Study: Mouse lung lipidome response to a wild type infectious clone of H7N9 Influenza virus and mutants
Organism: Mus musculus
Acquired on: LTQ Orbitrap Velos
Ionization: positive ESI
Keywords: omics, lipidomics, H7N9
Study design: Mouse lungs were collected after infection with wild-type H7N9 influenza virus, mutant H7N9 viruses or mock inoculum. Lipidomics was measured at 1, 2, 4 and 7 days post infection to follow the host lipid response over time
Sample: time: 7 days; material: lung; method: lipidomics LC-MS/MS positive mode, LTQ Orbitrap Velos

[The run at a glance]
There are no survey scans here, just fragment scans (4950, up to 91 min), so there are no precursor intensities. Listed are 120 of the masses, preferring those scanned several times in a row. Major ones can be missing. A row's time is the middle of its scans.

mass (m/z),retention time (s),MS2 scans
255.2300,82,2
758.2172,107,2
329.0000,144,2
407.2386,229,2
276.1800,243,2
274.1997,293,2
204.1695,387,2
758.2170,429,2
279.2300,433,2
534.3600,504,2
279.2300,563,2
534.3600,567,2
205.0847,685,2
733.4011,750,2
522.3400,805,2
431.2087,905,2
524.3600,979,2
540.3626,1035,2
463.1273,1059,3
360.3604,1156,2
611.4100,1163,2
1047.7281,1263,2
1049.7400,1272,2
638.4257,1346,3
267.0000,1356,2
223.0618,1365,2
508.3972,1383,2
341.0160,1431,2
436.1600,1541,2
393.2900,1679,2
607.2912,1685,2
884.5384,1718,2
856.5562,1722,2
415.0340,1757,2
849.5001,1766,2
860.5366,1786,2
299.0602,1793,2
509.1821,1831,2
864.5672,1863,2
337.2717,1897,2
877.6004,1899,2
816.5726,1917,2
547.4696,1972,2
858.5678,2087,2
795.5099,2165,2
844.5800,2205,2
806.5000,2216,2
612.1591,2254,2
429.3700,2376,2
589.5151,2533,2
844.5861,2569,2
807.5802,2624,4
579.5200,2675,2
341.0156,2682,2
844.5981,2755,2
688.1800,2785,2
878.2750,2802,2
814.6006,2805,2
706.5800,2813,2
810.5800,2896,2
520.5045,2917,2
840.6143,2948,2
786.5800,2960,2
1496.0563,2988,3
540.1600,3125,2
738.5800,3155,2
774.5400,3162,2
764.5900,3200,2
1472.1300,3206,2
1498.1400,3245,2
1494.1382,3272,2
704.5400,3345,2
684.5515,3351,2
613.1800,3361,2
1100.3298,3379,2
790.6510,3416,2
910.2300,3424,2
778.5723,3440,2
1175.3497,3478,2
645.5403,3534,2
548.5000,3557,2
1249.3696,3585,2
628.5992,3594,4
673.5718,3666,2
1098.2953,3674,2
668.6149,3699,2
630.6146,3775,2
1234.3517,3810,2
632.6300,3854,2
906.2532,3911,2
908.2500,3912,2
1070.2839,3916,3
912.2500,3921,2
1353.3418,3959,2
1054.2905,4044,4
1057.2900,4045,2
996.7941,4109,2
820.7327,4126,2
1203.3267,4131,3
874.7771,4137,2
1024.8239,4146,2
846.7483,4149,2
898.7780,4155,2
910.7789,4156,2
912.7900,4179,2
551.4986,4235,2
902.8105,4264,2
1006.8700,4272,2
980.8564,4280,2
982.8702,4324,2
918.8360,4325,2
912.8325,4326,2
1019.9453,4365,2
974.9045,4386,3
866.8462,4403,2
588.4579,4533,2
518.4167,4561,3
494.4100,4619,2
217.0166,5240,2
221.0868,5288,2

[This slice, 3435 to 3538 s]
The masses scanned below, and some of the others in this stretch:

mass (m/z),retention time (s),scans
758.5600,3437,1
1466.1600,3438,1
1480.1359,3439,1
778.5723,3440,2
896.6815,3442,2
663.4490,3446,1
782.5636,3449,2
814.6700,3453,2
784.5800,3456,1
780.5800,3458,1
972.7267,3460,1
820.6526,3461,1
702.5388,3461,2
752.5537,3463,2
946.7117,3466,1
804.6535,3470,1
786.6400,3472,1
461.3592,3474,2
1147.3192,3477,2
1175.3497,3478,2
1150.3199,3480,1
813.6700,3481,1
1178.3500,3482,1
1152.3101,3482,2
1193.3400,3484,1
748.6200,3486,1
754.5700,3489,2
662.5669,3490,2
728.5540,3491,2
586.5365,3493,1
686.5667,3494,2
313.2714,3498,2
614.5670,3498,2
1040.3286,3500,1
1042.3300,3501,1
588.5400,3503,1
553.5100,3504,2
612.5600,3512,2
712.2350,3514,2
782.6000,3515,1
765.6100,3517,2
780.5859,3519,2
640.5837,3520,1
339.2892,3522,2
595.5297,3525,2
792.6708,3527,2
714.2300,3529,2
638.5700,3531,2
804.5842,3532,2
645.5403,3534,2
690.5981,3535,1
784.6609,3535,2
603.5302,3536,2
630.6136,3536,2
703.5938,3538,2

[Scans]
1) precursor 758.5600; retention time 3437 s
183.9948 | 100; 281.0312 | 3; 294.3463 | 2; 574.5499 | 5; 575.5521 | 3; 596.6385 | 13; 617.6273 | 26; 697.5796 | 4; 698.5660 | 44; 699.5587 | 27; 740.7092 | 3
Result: Tentative composition C42H81NO8P+. This scan alone may not settle the call.

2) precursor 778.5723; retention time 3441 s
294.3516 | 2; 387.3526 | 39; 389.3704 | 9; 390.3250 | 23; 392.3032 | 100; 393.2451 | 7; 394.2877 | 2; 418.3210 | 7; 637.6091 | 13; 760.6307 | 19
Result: Composition C45H81NO7P+; not identified further. Likely class: Glycerophospholipids. This scan alone may not settle the call.

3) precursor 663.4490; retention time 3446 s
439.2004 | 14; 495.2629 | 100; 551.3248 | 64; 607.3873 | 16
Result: [M+H]+ of C42H63O4P, probably Tris(2,4-di-tert-butylphenyl)phosphate, CC(C)(C)c1ccc(OP(=O)(Oc2ccc(C(C)(C)C)cc2C(C)(C)C)Oc2ccc(C(C)(C)C)cc2C(C)(C)C)c(C(C)(C)C)c1.
Assigned peaks:
439.2004 C26H32O4P+
495.2629 C30H40O4P+
551.3248 C34H48O4P+
607.3873 C38H56O4P+ (loss of C4H8)
Ranked candidates for C42H63O4P [M+H]+:
Tris(2,4-di-tert-butylphenyl)phosphate, CC(C)(C)c1ccc(OP(=O)(Oc2ccc(C(C)(C)C)cc2C(C)(C)C)Oc2ccc(C(C)(C)C)cc2C(C)(C)C)c(C(C)(C)C)c1: 0.80
tris(3,5-ditert-butylphenyl) phosphate, CC(C)(C)c1cc(OP(=O)(Oc2cc(C(C)(C)C)cc(C(C)(C)C)c2)Oc2cc(C(C)(C)C)cc(C(C)(C)C)c2)cc(C(C)(C)C)c1: 0.04
none of these: 0.16

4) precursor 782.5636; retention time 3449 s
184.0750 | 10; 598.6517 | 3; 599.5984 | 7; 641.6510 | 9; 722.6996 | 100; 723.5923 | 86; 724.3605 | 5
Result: Tentative composition C44H81NO8P+. Much of the strong signal is not assigned to this ion.

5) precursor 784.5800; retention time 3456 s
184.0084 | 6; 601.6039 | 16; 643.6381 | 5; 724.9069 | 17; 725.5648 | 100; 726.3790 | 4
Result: A weak lead: PC 36:3, C44H82NO8P, [M+H]+. This scan alone may not settle the call.
Assigned peaks:
725.5648 C42H80NO6P+•

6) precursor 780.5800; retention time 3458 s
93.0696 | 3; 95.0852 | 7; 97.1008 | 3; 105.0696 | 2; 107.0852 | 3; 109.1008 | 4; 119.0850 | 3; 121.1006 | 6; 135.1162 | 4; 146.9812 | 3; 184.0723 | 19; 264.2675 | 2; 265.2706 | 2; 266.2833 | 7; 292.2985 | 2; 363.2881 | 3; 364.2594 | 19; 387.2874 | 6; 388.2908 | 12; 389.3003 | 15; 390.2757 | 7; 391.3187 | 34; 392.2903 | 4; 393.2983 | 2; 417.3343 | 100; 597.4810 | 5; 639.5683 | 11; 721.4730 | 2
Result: Fragments with one fitting formula: 121.1006 C9H13+, 95.0852 C7H11+.

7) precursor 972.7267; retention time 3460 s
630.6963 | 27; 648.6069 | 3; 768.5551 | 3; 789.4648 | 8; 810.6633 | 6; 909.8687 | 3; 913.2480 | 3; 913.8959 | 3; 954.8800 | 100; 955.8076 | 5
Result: Tentative composition C54H102NO13+. This scan alone may not settle the call. Much of the strong signal is not assigned to this ion.

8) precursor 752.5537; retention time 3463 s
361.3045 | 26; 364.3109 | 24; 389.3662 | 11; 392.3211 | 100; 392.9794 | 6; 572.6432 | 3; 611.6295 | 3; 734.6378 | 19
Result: Tentative composition C43H79NO7P+. This scan alone may not settle the call.

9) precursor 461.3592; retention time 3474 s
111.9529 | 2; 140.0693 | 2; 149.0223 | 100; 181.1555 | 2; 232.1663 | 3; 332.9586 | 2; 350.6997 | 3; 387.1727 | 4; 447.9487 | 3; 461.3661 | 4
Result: Tentative composition C29H49O4+.
Assigned peaks:
149.0223 C8H5O3+
Ranked candidates for C29H48O4 [M+H]+:
1-O-decyl 2-O-undecyl benzene-1,2-dicarboxylate, CCCCCCCCCCCOC(=O)c1ccccc1C(=O)OCCCCCCCCCC: 0.16
1-O-decyl 2-O-(9-methyldecyl) benzene-1,2-dicarboxylate, CCCCCCCCCCOC(=O)c1ccccc1C(=O)OCCCCCCCCC(C)C: 0.06
1-O-hexadecyl 2-O-(3-methylbutyl) benzene-1,2-dicarboxylate, CCCCCCCCCCCCCCCCOC(=O)c1ccccc1C(=O)OCCC(C)C: 0.04
2-O-(8-methylnonyl) 1-O-undecyl benzene-1,2-dicarboxylate, CCCCCCCCCCCOC(=O)c1ccccc1C(=O)OCCCCCCCC(C)C: 0.04
2-O-hexan-3-yl 1-O-pentadecyl benzene-1,2-dicarboxylate, CCCCCCCCCCCCCCCOC(=O)c1ccccc1C(=O)OC(CC)CCC: 0.03
none of these: 0.67

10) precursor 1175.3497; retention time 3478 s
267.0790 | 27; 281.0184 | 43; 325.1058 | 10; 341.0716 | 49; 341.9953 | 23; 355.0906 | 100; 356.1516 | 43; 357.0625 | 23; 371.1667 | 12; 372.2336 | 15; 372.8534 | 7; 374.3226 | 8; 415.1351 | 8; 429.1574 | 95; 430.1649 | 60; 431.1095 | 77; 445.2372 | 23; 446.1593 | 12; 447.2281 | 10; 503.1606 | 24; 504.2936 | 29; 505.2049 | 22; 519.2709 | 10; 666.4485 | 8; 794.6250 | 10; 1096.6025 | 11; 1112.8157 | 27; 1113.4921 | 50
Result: Tentative composition C56H64NaO26+.
Assigned peaks:
267.0790 C20H11O+
325.1058 C19H17O5+
357.0625 C9H18NaO13+
505.2049 C26H33O10+

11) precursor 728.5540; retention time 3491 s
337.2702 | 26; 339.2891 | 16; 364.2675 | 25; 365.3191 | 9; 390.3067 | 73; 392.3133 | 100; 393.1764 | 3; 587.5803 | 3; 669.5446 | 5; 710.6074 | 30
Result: Ion C41H79NO7P+, likely [M+H]+ of C41H78NO7P; structure open.

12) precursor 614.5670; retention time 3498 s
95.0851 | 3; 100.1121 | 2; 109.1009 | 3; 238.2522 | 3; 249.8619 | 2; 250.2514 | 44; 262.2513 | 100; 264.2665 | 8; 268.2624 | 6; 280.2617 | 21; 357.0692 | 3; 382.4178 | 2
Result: Tentative composition C37H76NO5+. This scan alone may not settle the call.
Assigned peaks:
250.2514 C17H32N+
262.2513 C18H32N+
264.2665 C18H34N+
268.2624 C17H34NO+
280.2617 C18H34NO+

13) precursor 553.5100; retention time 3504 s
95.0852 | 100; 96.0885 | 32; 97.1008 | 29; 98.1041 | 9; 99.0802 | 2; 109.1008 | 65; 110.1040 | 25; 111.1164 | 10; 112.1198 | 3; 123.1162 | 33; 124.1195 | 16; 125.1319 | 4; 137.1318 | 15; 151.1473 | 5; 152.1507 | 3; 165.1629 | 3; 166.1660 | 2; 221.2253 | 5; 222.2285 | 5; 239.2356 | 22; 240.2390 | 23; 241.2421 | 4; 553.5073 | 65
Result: Fragments with one fitting formula: 151.1473 C11H19+, 137.1318 C10H17+, 123.1162 C9H15+, 111.1164 C8H15+, 109.1008 C8H13+, 97.1008 C7H13+, 95.0852 C7H11+.

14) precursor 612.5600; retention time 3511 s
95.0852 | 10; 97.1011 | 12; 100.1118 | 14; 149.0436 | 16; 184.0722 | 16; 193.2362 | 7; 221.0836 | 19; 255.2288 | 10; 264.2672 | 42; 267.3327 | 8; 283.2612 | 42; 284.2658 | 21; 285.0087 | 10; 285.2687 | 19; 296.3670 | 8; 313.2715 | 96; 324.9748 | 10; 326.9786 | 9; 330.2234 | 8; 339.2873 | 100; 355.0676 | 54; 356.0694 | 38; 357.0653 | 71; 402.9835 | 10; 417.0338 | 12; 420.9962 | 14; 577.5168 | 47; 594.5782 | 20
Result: Fragments with one fitting formula: 100.1118 C6H14N+, 97.1011 C7H13+, 95.0852 C7H11+.

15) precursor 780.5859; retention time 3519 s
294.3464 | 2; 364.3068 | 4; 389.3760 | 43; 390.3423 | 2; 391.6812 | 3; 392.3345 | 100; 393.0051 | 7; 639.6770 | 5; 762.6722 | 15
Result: Tentative composition C45H83NO7P+.

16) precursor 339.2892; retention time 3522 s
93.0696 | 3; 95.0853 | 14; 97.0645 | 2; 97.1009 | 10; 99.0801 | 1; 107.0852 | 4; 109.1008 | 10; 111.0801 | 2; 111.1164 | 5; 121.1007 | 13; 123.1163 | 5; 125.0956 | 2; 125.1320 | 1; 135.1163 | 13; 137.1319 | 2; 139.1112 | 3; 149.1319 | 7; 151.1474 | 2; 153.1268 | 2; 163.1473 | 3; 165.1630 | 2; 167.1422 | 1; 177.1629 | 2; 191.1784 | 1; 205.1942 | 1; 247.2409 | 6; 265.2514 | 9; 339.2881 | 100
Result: Ion C21H39O3+, likely [M+H-H2O]+ of C21H40O4; structure open.
Assigned peaks:
93.0696 C7H9+
95.0853 C7H11+
97.0645 C6H9O+
97.1009 C7H13+
99.0801 C6H11O+
107.0852 C8H11+
109.1008 C8H13+
111.0801 C7H11O+
111.1164 C8H15+
121.1007 C9H13+
123.1163 C9H15+
125.0956 C8H13O+
125.1320 C9H17+
135.1163 C10H15+
137.1319 C10H17+
139.1112 C9H15O+
149.1319 C11H17+
151.1474 C11H19+
153.1268 C10H17O+
163.1473 C12H19+
165.1630 C12H21+
167.1422 C11H19O+
177.1629 C13H21+
191.1784 C14H23+
205.1942 C15H25+
247.2409 C18H31+ (loss of C3H8O3)
265.2514 C18H33O+ (loss of C3H6O2)
339.2881 C21H39O3+ precursor

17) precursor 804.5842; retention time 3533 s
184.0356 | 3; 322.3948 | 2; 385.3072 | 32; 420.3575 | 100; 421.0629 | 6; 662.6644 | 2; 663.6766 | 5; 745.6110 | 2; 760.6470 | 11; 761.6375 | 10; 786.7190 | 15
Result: Composition C47H83NO7P+; not identified further. This scan alone may not settle the call.
Assigned peaks:
385.3072 C26H41O2+
420.3575 C23H51NO3P+

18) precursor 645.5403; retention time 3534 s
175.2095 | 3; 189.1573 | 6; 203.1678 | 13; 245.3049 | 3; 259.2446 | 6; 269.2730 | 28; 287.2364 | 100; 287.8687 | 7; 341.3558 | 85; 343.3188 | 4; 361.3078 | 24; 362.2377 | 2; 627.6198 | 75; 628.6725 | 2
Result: Tentative composition C41H73O5+.

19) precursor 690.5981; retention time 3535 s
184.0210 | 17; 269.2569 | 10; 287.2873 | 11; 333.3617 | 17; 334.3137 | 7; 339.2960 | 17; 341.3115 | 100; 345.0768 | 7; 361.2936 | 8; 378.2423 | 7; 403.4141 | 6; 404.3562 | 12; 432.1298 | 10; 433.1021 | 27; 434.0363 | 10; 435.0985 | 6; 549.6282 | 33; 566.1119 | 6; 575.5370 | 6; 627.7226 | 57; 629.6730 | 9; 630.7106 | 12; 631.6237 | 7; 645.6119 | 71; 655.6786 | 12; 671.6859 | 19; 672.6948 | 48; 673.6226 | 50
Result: Tentative composition C43H80NO5+. This scan alone may not settle the call. Much of the strong signal is not assigned to this ion.

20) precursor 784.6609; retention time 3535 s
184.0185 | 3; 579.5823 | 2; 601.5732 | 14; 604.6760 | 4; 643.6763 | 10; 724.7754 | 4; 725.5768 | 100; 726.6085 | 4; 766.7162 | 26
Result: Composition C46H90NO8+; not identified further. This scan alone may not settle the call.

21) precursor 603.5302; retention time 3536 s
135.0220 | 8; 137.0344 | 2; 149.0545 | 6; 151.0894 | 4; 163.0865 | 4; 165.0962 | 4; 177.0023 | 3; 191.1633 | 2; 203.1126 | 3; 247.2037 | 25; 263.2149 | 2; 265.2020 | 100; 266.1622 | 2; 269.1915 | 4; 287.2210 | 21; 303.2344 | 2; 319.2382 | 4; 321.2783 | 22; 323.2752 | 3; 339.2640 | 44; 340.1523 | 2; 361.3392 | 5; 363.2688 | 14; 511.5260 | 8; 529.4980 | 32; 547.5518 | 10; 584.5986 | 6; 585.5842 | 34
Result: Tentative composition C39H71O4+. This scan alone may not settle the call.

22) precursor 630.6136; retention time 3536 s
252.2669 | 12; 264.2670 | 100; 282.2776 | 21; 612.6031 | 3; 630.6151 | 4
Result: Fragments are those of a ceramide. Mass fits Cer 18:1;O2/24:1, C42H81NO3, as [M+H-H2O]+.
Assigned peaks:
252.2669 C17H34N+
264.2670 C18H34N+
282.2776 C18H36NO+
630.6151 C42H80NO2+ precursor

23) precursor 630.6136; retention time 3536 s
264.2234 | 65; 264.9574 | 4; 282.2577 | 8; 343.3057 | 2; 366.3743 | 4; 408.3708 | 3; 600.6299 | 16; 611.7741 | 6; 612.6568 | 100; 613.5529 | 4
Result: Composition C42H80NO2+; not identified further. This scan alone may not settle the call. Much of the strong signal is not assigned to this ion.

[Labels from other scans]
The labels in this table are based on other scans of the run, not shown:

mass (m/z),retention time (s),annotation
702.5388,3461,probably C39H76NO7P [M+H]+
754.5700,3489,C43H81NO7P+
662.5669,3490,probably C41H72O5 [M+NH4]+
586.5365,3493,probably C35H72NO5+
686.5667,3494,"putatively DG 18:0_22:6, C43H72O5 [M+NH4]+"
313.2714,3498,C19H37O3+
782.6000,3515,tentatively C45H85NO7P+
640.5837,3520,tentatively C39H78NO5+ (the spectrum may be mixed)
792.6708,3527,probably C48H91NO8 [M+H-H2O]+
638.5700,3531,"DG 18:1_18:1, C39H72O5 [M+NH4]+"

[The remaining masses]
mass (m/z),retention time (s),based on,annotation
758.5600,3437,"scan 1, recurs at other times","tentatively C42H81NO8P+ (perhaps background, or a peak's tail)"
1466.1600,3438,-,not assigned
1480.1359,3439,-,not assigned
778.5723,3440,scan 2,probably C45H81NO7P+
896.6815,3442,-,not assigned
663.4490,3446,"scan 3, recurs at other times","likely Tris(2,4-di-tert-butylphenyl)phosphate, C42H63O4P [M+H]+, usually a lab contaminant (perhaps background, or a peak's tail)"
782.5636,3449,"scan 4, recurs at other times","tentatively C44H81NO8P+ (the spectrum may be mixed) (perhaps background, or a peak's tail)"
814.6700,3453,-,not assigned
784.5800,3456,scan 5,"tentatively PC 36:3, C44H82NO8P [M+H]+"
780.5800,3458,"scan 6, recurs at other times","not assigned (perhaps background, or a peak's tail)"
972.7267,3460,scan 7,tentatively C54H102NO13+ (the spectrum may be mixed)
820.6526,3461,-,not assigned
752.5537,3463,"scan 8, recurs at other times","tentatively C43H79NO7P+ (perhaps background, or a peak's tail)"
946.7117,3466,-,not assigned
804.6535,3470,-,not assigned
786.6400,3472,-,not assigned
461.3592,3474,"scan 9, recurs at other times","tentatively C29H49O4+ (perhaps background, or a peak's tail)"
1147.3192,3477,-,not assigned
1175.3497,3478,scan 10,tentatively C56H64NaO26+
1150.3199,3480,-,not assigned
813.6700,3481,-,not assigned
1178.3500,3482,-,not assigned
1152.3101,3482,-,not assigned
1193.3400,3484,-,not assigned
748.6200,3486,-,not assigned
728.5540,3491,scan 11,probably C41H78NO7P [M+H]+
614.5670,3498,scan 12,tentatively C37H76NO5+
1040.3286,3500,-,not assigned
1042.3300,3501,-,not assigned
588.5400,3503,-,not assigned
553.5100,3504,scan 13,not assigned
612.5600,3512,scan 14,not assigned
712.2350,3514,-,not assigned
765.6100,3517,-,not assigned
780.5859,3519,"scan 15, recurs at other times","tentatively C45H83NO7P+ (perhaps background, or a peak's tail)"
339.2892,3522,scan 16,probably C21H40O4 [M+H-H2O]+
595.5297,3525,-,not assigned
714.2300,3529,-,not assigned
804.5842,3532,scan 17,probably C47H83NO7P+
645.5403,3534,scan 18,tentatively C41H73O5+
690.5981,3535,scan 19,tentatively C43H80NO5+ (the spectrum may be mixed)
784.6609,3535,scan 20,probably C46H90NO8+
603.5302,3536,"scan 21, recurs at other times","tentatively C39H71O4+ (perhaps background, or a peak's tail)"
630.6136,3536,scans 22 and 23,"Cer 18:1;O2/24:1, C42H81NO3 [M+H-H2O]+"
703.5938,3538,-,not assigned